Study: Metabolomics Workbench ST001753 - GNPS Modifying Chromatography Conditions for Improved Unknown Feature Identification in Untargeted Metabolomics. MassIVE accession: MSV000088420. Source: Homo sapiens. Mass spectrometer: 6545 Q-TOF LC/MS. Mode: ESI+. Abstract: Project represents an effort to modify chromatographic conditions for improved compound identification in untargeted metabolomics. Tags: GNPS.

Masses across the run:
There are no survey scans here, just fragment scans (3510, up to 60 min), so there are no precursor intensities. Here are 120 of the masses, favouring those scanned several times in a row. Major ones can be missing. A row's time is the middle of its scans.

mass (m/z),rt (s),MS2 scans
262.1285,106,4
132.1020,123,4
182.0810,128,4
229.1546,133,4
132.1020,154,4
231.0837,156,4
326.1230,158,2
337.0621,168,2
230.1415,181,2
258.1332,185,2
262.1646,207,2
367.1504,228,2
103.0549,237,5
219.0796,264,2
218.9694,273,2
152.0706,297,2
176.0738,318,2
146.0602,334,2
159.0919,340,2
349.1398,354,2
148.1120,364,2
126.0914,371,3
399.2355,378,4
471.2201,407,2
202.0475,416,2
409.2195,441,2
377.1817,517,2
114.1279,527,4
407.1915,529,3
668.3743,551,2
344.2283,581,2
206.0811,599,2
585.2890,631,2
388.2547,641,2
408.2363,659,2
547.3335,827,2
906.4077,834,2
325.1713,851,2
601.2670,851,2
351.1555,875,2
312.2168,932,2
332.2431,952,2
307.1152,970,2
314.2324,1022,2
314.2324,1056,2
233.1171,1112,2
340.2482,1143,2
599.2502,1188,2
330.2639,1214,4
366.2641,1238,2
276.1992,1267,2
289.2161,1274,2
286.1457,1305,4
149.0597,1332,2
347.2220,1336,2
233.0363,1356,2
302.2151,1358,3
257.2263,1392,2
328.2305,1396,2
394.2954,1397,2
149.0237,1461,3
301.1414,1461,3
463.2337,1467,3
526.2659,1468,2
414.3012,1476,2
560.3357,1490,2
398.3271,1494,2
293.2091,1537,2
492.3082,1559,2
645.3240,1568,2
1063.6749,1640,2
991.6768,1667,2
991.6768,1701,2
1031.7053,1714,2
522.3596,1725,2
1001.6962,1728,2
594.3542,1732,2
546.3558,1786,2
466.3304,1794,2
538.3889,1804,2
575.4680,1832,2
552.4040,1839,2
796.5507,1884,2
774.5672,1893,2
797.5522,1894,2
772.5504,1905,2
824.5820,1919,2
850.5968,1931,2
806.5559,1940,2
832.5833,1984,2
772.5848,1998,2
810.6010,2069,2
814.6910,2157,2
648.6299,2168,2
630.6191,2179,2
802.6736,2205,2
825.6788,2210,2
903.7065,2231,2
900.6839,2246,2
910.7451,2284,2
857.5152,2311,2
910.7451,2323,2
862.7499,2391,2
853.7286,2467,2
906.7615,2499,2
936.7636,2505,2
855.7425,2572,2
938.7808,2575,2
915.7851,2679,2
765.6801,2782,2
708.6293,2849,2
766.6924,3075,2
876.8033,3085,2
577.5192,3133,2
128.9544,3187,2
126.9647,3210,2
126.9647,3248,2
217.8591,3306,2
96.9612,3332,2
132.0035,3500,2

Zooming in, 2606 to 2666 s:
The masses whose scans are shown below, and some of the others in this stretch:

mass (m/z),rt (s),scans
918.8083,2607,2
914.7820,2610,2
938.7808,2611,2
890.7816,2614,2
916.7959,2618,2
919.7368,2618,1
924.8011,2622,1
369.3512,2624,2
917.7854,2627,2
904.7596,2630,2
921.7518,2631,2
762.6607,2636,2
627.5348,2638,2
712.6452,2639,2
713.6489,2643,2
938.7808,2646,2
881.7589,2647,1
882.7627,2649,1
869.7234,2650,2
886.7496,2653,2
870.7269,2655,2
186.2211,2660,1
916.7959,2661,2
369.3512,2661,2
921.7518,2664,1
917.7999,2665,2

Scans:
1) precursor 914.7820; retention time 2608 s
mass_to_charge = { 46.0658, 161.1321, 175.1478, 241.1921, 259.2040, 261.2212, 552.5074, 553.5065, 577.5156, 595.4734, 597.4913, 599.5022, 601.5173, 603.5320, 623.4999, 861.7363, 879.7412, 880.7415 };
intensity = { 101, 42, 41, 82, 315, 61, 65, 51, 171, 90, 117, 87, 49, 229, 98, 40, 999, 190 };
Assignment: Likely formula C57H100O7 ([M+NH4]+, ion C57H104NO7+). Likely class: Glycerolipids.
Assigned peaks: 161.1321 C12H17+; 175.1478 C13H19+; 259.2040 C18H27O+; 261.2212 C18H29O+; 577.5156 C37H69O4+; 599.5022 C39H67O4+; 601.5173 C39H69O4+; 603.5320 C39H71O4+; 861.7363 C57H97O5+; 879.7412 C57H99O6+; 880.7415 C56H98NO6+

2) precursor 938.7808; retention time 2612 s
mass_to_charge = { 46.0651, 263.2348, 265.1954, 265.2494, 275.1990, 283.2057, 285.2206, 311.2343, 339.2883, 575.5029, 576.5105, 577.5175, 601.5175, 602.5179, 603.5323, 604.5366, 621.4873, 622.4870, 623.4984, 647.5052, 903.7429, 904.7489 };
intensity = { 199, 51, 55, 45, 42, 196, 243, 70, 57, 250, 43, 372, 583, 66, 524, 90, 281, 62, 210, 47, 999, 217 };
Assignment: Tentative composition C57H105NNaO7+. Another ion of the same compound would help confirm this.
Assigned peaks: 46.0651 C2H8N+; 265.1954 C20H25+; 265.2494 C16H34NaO+; 283.2057 C20H27O+; 285.2206 C20H29O+; 311.2343 C20H32NaO+; 576.5105 C38H67NNaO+; 621.4873 C39H66NaO4+; 623.4984 C39H68NaO4+

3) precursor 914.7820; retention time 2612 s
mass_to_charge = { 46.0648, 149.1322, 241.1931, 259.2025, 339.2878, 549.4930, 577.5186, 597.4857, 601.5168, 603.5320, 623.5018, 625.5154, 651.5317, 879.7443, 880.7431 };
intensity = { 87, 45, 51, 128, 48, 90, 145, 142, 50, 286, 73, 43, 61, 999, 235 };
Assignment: Likely formula C57H100O7 ([M+NH4]+, ion C57H104NO7+). Likely class: Glycerolipids.
Assigned peaks: 149.1322 C11H17+; 241.1931 C18H25+; 339.2878 C21H39O3+; 577.5186 C37H69O4+; 597.4857 C39H65O4+; 601.5168 C39H69O4+; 603.5320 C39H71O4+; 625.5154 C41H69O4+; 879.7443 C57H99O6+

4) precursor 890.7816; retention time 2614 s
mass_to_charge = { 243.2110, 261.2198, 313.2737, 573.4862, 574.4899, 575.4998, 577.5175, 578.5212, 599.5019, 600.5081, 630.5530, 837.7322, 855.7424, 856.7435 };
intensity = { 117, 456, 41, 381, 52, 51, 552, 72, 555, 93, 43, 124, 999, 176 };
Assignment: Likely formula C55H100O7 ([M+NH4]+, ion C55H104NO7+). Likely class: Glycerolipids.
Assigned peaks: 243.2110 C18H27+; 261.2198 C18H29O+; 313.2737 C19H37O3+; 573.4862 C37H65O4+; 575.4998 C37H67O4+; 577.5175 C37H69O4+; 837.7322 C55H97O5+; 855.7424 C55H99O6+

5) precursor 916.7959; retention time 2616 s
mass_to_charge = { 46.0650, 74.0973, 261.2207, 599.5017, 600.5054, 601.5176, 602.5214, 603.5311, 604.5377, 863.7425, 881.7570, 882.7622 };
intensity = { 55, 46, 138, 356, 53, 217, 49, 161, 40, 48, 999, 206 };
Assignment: Composition C57H106NO7+; not identified further. Likely class: Glycerolipids.
Assigned peaks: 261.2207 C18H29O+; 599.5017 C39H67O4+; 601.5176 C39H69O4+; 603.5311 C39H71O4+; 863.7425 C57H99O5+; 881.7570 C57H101O6+

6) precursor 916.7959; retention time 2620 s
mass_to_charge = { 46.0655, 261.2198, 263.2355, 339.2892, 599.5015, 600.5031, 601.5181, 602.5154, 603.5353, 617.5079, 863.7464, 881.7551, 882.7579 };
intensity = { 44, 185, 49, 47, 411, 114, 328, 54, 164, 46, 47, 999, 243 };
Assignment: Composition C57H106NO7+; not identified further. Likely class: Glycerolipids.
Assigned peaks: 261.2198 C18H29O+; 263.2355 C18H31O+; 339.2892 C21H39O3+; 599.5015 C39H67O4+; 601.5181 C39H69O4+; 602.5154 C38H68NO4+; 603.5353 C39H71O4+; 863.7464 C57H99O5+; 881.7551 C57H101O6+

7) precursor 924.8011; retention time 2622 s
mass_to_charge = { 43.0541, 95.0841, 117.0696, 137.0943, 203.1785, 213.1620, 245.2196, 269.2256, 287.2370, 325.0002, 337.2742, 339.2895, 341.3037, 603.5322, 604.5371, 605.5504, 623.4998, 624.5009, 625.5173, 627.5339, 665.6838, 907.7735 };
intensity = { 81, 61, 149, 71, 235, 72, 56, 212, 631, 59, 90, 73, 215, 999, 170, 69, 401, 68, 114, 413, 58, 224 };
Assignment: Level 3: TG 56:6 | C59H102O6 | [M+NH4]+.
Assigned peaks: 43.0541 C3H7+; 117.0696 C9H9+; 203.1785 C15H23+; 269.2256 C20H29+; 287.2370 C20H31O+; 337.2742 C21H37O3+; 339.2895 C21H39O3+; 341.3037 C21H41O3+; 603.5322 C39H71O4+; 605.5504 C39H73O4+; 623.4998 C41H67O4+; 625.5173 C41H69O4+; 627.5339 C41H71O4+; 907.7735 C59H103O6+

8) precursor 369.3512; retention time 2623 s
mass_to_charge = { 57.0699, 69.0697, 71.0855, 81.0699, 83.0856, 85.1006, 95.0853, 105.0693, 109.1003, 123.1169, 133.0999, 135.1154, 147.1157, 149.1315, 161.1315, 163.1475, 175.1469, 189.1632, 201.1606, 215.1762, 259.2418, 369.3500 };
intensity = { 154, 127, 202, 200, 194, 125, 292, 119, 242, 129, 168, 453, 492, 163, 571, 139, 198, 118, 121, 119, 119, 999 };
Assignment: Tentatively 5-beta-cholestan-3-beta,6-beta-diol, CC(C)CCCC(C)C1CCC2C3CC(O)C4CC(O)CCC4(C)C3CCC12C or a related isomer (C27H48O2, [M+H-2H2O]+). Likely class: Steroids and steroid derivatives.
Assigned peaks: 57.0699 C4H9+; 69.0697 C5H9+; 71.0855 C5H11+; 81.0699 C6H9+; 83.0856 C6H11+; 85.1006 C6H13+; 95.0853 C7H11+; 105.0693 C8H9+; 109.1003 C8H13+; 123.1169 C9H15+; 133.0999 C10H13+; 147.1157 C11H15+; 149.1315 C11H17+; 161.1315 C12H17+; 163.1475 C12H19+; 175.1469 C13H19+; 189.1632 C14H21+; 259.2418 C19H31+; 369.3500 C27H45+ (precursor)

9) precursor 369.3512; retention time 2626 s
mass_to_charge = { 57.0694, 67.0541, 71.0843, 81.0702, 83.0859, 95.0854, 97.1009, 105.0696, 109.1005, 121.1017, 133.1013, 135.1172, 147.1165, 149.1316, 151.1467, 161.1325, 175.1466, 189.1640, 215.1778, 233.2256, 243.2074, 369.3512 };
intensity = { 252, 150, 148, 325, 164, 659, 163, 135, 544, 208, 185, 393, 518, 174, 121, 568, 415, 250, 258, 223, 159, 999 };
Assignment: Composition C27H45+; not identified further. Likely class: Steroids and steroid derivatives.
Assigned peaks: 57.0694 C4H9+; 67.0541 C5H7+; 81.0702 C6H9+; 83.0859 C6H11+; 95.0854 C7H11+; 97.1009 C7H13+; 105.0696 C8H9+; 109.1005 C8H13+; 121.1017 C9H13+; 133.1013 C10H13+; 135.1172 C10H15+; 147.1165 C11H15+; 149.1316 C11H17+; 161.1325 C12H17+; 189.1640 C14H21+; 215.1778 C16H23+; 233.2256 C17H29+; 369.3512 C27H45+ (precursor)

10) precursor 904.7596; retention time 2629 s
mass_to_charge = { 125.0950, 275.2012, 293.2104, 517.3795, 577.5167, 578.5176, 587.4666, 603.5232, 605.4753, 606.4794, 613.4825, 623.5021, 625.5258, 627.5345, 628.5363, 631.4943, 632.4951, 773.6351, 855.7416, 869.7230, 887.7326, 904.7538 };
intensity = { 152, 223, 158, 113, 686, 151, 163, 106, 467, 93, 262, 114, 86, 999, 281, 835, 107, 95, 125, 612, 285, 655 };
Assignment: Tentative composition C55H102NO8+.
Assigned peaks: 125.0950 C8H13O+; 275.2012 C18H27O2+; 293.2104 C18H29O3+; 577.5167 C37H69O4+; 587.4666 C37H63O5+; 603.5232 C38H69NO4+•; 605.4753 C37H65O6+; 627.5345 C41H71O4+; 631.4943 C39H67O6+; 869.7230 C55H97O7+; 887.7326 C55H99O8+; 904.7538 C55H102NO8+ (precursor)

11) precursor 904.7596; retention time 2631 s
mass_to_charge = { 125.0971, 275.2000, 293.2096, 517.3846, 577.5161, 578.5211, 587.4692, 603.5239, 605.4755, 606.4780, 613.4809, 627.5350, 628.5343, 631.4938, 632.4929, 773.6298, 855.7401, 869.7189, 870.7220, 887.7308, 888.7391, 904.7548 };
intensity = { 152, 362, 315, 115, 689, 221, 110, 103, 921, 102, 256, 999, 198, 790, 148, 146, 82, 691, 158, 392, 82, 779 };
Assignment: Tentative composition C55H102NO8+.
Assigned peaks: 275.2000 C18H27O2+; 293.2096 C18H29O3+; 517.3846 C32H53O5+; 577.5161 C37H69O4+; 587.4692 C37H63O5+; 603.5239 C38H69NO4+•; 605.4755 C37H65O6+; 627.5350 C41H71O4+; 631.4938 C39H67O6+; 773.6298 C48H85O7+; 869.7189 C55H97O7+; 887.7308 C55H99O8+; 904.7548 C55H102NO8+ (precursor)

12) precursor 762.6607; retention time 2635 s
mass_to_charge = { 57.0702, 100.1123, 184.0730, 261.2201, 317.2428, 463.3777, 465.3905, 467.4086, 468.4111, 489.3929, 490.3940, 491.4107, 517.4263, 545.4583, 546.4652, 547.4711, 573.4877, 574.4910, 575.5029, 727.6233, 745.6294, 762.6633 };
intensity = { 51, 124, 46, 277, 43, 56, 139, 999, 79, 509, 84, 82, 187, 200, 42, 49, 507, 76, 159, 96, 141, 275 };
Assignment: Composition C47H88NO6+; not identified further. Likely class: Glycerolipids.
Assigned peaks: 57.0702 C4H9+; 261.2201 C18H29O+; 463.3777 C29H51O4+; 465.3905 C29H53O4+; 467.4086 C29H55O4+; 489.3929 C31H53O4+; 491.4107 C31H55O4+; 517.4263 C33H57O4+; 545.4583 C35H61O4+; 547.4711 C35H63O4+; 573.4877 C37H65O4+; 575.5029 C37H67O4+; 727.6233 C47H83O5+; 745.6294 C47H85O6+; 762.6633 C47H88NO6+ (precursor)

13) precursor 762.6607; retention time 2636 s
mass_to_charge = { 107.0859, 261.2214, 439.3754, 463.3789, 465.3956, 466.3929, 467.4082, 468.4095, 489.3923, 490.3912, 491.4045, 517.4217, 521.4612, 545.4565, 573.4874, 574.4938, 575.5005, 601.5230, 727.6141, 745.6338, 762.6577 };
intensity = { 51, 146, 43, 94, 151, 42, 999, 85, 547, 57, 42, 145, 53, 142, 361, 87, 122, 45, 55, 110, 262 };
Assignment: triacylglycerol; TG 44:3; C47H84O6; [M+NH4]+. Only the total of carbons and double bonds is known.
Assigned peaks: 107.0859 C8H11+; 261.2214 C18H29O+; 439.3754 C27H51O4+; 463.3789 C29H51O4+; 465.3956 C29H53O4+; 467.4082 C29H55O4+; 489.3923 C31H53O4+; 490.3912 C30H52NO4+; 517.4217 C33H57O4+; 545.4565 C35H61O4+; 573.4874 C37H65O4+; 575.5005 C37H67O4+; 745.6338 C47H85O6+; 762.6577 C47H88NO6+ (precursor)

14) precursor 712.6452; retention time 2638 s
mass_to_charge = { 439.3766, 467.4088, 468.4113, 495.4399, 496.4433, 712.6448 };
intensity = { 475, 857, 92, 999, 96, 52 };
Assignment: triacylglycerol; TG 40:0; C43H82O6; [M+NH4]+.
Assigned peaks: 439.3766 C27H51O4+; 467.4088 C29H55O4+; 495.4399 C31H59O4+; 712.6448 C43H86NO6+ (precursor)

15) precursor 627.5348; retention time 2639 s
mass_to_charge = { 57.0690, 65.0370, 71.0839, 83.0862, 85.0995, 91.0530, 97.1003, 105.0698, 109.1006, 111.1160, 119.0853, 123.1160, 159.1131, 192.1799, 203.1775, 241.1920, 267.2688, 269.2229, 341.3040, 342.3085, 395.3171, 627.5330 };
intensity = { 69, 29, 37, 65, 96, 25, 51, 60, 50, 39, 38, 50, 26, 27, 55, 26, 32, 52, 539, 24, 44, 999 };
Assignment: Tentative composition C41H71O4+.
Assigned peaks: 57.0690 C4H9+; 83.0862 C6H11+; 97.1003 C7H13+; 105.0698 C8H9+; 109.1006 C8H13+; 111.1160 C8H15+; 119.0853 C9H11+; 123.1160 C9H15+; 267.2688 C18H35O+; 341.3040 C21H41O3+; 395.3171 C24H43O4+; 627.5330 C41H71O4+ (precursor)

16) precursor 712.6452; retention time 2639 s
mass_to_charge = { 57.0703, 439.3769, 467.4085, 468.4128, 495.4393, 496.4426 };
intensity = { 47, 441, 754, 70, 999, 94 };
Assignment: triacylglycerol; TG 40:0; C43H82O6; [M+NH4]+.
Assigned peaks: 57.0703 C4H9+; 439.3769 C27H51O4+; 467.4085 C29H55O4+; 495.4393 C31H59O4+

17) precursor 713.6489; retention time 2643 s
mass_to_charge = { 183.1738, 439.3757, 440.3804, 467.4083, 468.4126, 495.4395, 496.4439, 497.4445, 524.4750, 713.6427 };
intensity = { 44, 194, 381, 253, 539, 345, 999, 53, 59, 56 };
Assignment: Tentative composition C43H86NO6+. The selected precursor is its M+1 isotope peak.

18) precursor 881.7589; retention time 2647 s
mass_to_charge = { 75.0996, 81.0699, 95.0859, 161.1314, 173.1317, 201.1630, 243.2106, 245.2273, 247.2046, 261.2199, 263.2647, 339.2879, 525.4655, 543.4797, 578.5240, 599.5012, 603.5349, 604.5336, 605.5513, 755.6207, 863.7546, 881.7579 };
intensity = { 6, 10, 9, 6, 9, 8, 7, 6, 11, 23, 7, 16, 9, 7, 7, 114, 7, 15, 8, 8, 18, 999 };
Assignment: Likely formula C57H100O6 ([M+H]+, ion C57H101O6+). Likely class: Glycerolipids.
Assigned peaks: 81.0699 C6H9+; 95.0859 C7H11+; 161.1314 C12H17+; 173.1317 C13H17+; 201.1630 C15H21+; 243.2106 C18H27+; 245.2273 C18H29+; 247.2046 C17H27O+; 261.2199 C18H29O+; 339.2879 C21H39O3+; 525.4655 C36H61O2+; 599.5012 C39H67O4+; 603.5349 C39H71O4+; 605.5513 C39H73O4+; 755.6207 C48H83O6+; 881.7579 C57H101O6+ (precursor)

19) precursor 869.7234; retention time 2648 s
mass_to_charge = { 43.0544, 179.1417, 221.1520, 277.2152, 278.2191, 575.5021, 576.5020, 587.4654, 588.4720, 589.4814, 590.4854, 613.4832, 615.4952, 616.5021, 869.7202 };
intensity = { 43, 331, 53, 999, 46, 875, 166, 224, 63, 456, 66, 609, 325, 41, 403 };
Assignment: Tentative composition C55H97O7+.
Assigned peaks: 43.0544 C3H7+; 179.1417 C12H19O+; 221.1520 C14H21O2+; 277.2152 C18H29O2+; 575.5021 C37H67O4+; 587.4654 C37H63O5+; 589.4814 C37H65O5+; 613.4832 C39H65O5+; 615.4952 C39H67O5+; 869.7202 C55H97O7+ (precursor)

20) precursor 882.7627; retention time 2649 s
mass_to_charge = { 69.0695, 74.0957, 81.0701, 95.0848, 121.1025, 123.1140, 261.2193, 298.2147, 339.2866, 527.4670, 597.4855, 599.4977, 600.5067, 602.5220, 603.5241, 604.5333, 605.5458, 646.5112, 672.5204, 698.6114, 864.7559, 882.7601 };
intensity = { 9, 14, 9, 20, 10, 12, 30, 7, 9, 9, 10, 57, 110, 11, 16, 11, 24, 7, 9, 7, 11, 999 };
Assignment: Tentative composition C57H101O6+.

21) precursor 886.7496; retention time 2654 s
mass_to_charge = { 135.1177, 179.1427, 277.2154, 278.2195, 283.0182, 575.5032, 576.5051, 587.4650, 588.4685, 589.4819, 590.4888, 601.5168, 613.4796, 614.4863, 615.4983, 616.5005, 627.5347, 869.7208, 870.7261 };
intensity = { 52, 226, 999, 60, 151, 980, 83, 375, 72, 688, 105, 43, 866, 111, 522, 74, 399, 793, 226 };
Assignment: Tentative composition C55H100NO7+.
Assigned peaks: 179.1427 C12H19O+; 277.2154 C18H29O2+; 575.5032 C37H67O4+; 587.4650 C37H63O5+; 589.4819 C37H65O5+; 590.4888 C37H66O5+•; 601.5168 C39H69O4+; 613.4796 C39H65O5+; 614.4863 C39H66O5+•; 615.4983 C39H67O5+; 627.5347 C41H71O4+; 869.7208 C55H97O7+

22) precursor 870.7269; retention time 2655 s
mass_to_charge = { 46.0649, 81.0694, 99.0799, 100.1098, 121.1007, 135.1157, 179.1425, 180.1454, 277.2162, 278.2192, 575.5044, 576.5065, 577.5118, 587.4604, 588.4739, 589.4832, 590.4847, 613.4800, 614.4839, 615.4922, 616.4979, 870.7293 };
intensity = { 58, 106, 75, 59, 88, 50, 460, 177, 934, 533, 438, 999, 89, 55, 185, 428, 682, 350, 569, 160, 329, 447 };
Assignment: Tentative composition C55H97O7+.

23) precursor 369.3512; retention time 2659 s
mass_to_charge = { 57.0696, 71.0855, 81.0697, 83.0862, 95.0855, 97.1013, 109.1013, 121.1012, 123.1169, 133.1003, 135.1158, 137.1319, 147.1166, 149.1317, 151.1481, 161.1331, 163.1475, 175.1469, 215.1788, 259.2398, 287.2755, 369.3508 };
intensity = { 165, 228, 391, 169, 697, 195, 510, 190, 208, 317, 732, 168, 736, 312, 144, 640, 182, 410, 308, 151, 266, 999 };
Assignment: Composition C27H45+; not identified further. Likely class: Steroids and steroid derivatives.
Assigned peaks: 57.0696 C4H9+; 71.0855 C5H11+; 81.0697 C6H9+; 83.0862 C6H11+; 95.0855 C7H11+; 97.1013 C7H13+; 109.1013 C8H13+; 121.1012 C9H13+; 123.1169 C9H15+; 133.1003 C10H13+; 135.1158 C10H15+; 137.1319 C10H17+; 147.1166 C11H15+; 149.1317 C11H17+; 151.1481 C11H19+; 161.1331 C12H17+; 163.1475 C12H19+; 175.1469 C13H19+; 215.1788 C16H23+; 369.3508 C27H45+ (precursor)

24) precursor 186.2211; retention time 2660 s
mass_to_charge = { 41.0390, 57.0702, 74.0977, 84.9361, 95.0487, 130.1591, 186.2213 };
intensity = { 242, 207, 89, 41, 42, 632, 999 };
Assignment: Composition C12H28N+; not identified further. Likely class: Organonitrogen compounds.
Assigned peaks: 41.0390 C3H5+; 57.0702 C4H9+; 130.1591 C8H20N+; 186.2213 C12H28N+ (precursor)

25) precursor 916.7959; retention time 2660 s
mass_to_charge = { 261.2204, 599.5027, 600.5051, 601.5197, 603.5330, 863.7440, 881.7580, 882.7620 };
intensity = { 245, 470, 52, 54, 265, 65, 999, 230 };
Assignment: Tentative composition C57H106NO7+.
Assigned peaks: 261.2204 C18H29O+; 599.5027 C39H67O4+; 601.5197 C39H69O4+; 603.5330 C39H71O4+; 863.7440 C57H99O5+; 881.7580 C57H101O6+

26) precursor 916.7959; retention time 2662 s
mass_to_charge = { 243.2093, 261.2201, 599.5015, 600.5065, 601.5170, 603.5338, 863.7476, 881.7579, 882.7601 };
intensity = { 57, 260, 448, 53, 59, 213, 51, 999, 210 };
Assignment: Tentative composition C57H106NO7+.
Assigned peaks: 243.2093 C18H27+; 261.2201 C18H29O+; 599.5015 C39H67O4+; 601.5170 C39H69O4+; 603.5338 C39H71O4+; 863.7476 C57H99O5+; 881.7579 C57H101O6+

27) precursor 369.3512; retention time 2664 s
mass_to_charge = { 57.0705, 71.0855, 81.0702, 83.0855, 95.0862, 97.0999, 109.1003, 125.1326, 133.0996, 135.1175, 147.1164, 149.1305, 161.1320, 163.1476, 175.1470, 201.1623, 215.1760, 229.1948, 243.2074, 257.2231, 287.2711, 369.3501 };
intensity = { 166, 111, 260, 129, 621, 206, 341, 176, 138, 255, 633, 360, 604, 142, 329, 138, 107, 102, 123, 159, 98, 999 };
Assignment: Composition C27H45+; not identified further. Likely class: Steroids and steroid derivatives.
Assigned peaks: 57.0705 C4H9+; 71.0855 C5H11+; 81.0702 C6H9+; 83.0855 C6H11+; 95.0862 C7H11+; 109.1003 C8H13+; 125.1326 C9H17+; 135.1175 C10H15+; 147.1164 C11H15+; 161.1320 C12H17+; 163.1476 C12H19+; 175.1470 C13H19+; 201.1623 C15H21+; 229.1948 C17H25+; 287.2711 C21H35+; 369.3501 C27H45+ (precursor)

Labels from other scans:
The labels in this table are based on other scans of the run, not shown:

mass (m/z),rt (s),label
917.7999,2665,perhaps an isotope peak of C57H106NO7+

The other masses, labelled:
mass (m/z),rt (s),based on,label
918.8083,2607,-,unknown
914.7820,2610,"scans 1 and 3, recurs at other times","probably C57H100O7 [M+NH4]+ (perhaps background, or a peak's tail)"
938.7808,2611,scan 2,tentatively C57H105NNaO7+
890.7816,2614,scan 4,probably C55H100O7 [M+NH4]+
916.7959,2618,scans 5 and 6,C57H106NO7+
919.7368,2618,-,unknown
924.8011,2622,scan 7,"TG 56:6, C59H102O6 [M+NH4]+"
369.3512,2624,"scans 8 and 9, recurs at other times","tentatively 5-beta-cholestan-3-beta,6-beta-diol or an isomer, C27H48O2 [M+H-2H2O]+ (perhaps background, or a peak's tail)"
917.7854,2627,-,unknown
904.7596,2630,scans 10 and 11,tentatively C55H102NO8+
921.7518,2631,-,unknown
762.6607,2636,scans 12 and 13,"TG 44:3, C47H84O6 [M+NH4]+"
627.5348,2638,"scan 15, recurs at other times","tentatively C41H71O4+ (perhaps background, or a peak's tail)"
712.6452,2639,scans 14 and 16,"TG 40:0, C43H82O6 [M+NH4]+"
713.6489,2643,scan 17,perhaps an isotope peak of C43H86NO6+
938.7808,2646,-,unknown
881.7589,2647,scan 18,probably C57H100O6 [M+H]+
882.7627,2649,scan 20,perhaps an isotope peak of C57H101O6+
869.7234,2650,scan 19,tentatively C55H97O7+
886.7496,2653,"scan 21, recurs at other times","tentatively C55H100NO7+ (perhaps background, or a peak's tail)"
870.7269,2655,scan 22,perhaps an isotope peak of C55H97O7+
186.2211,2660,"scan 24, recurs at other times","C12H28N+ (perhaps background, or a peak's tail)"
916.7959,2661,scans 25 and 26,tentatively C57H106NO7+
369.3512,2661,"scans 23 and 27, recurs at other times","C27H45+ (perhaps background, or a peak's tail)"
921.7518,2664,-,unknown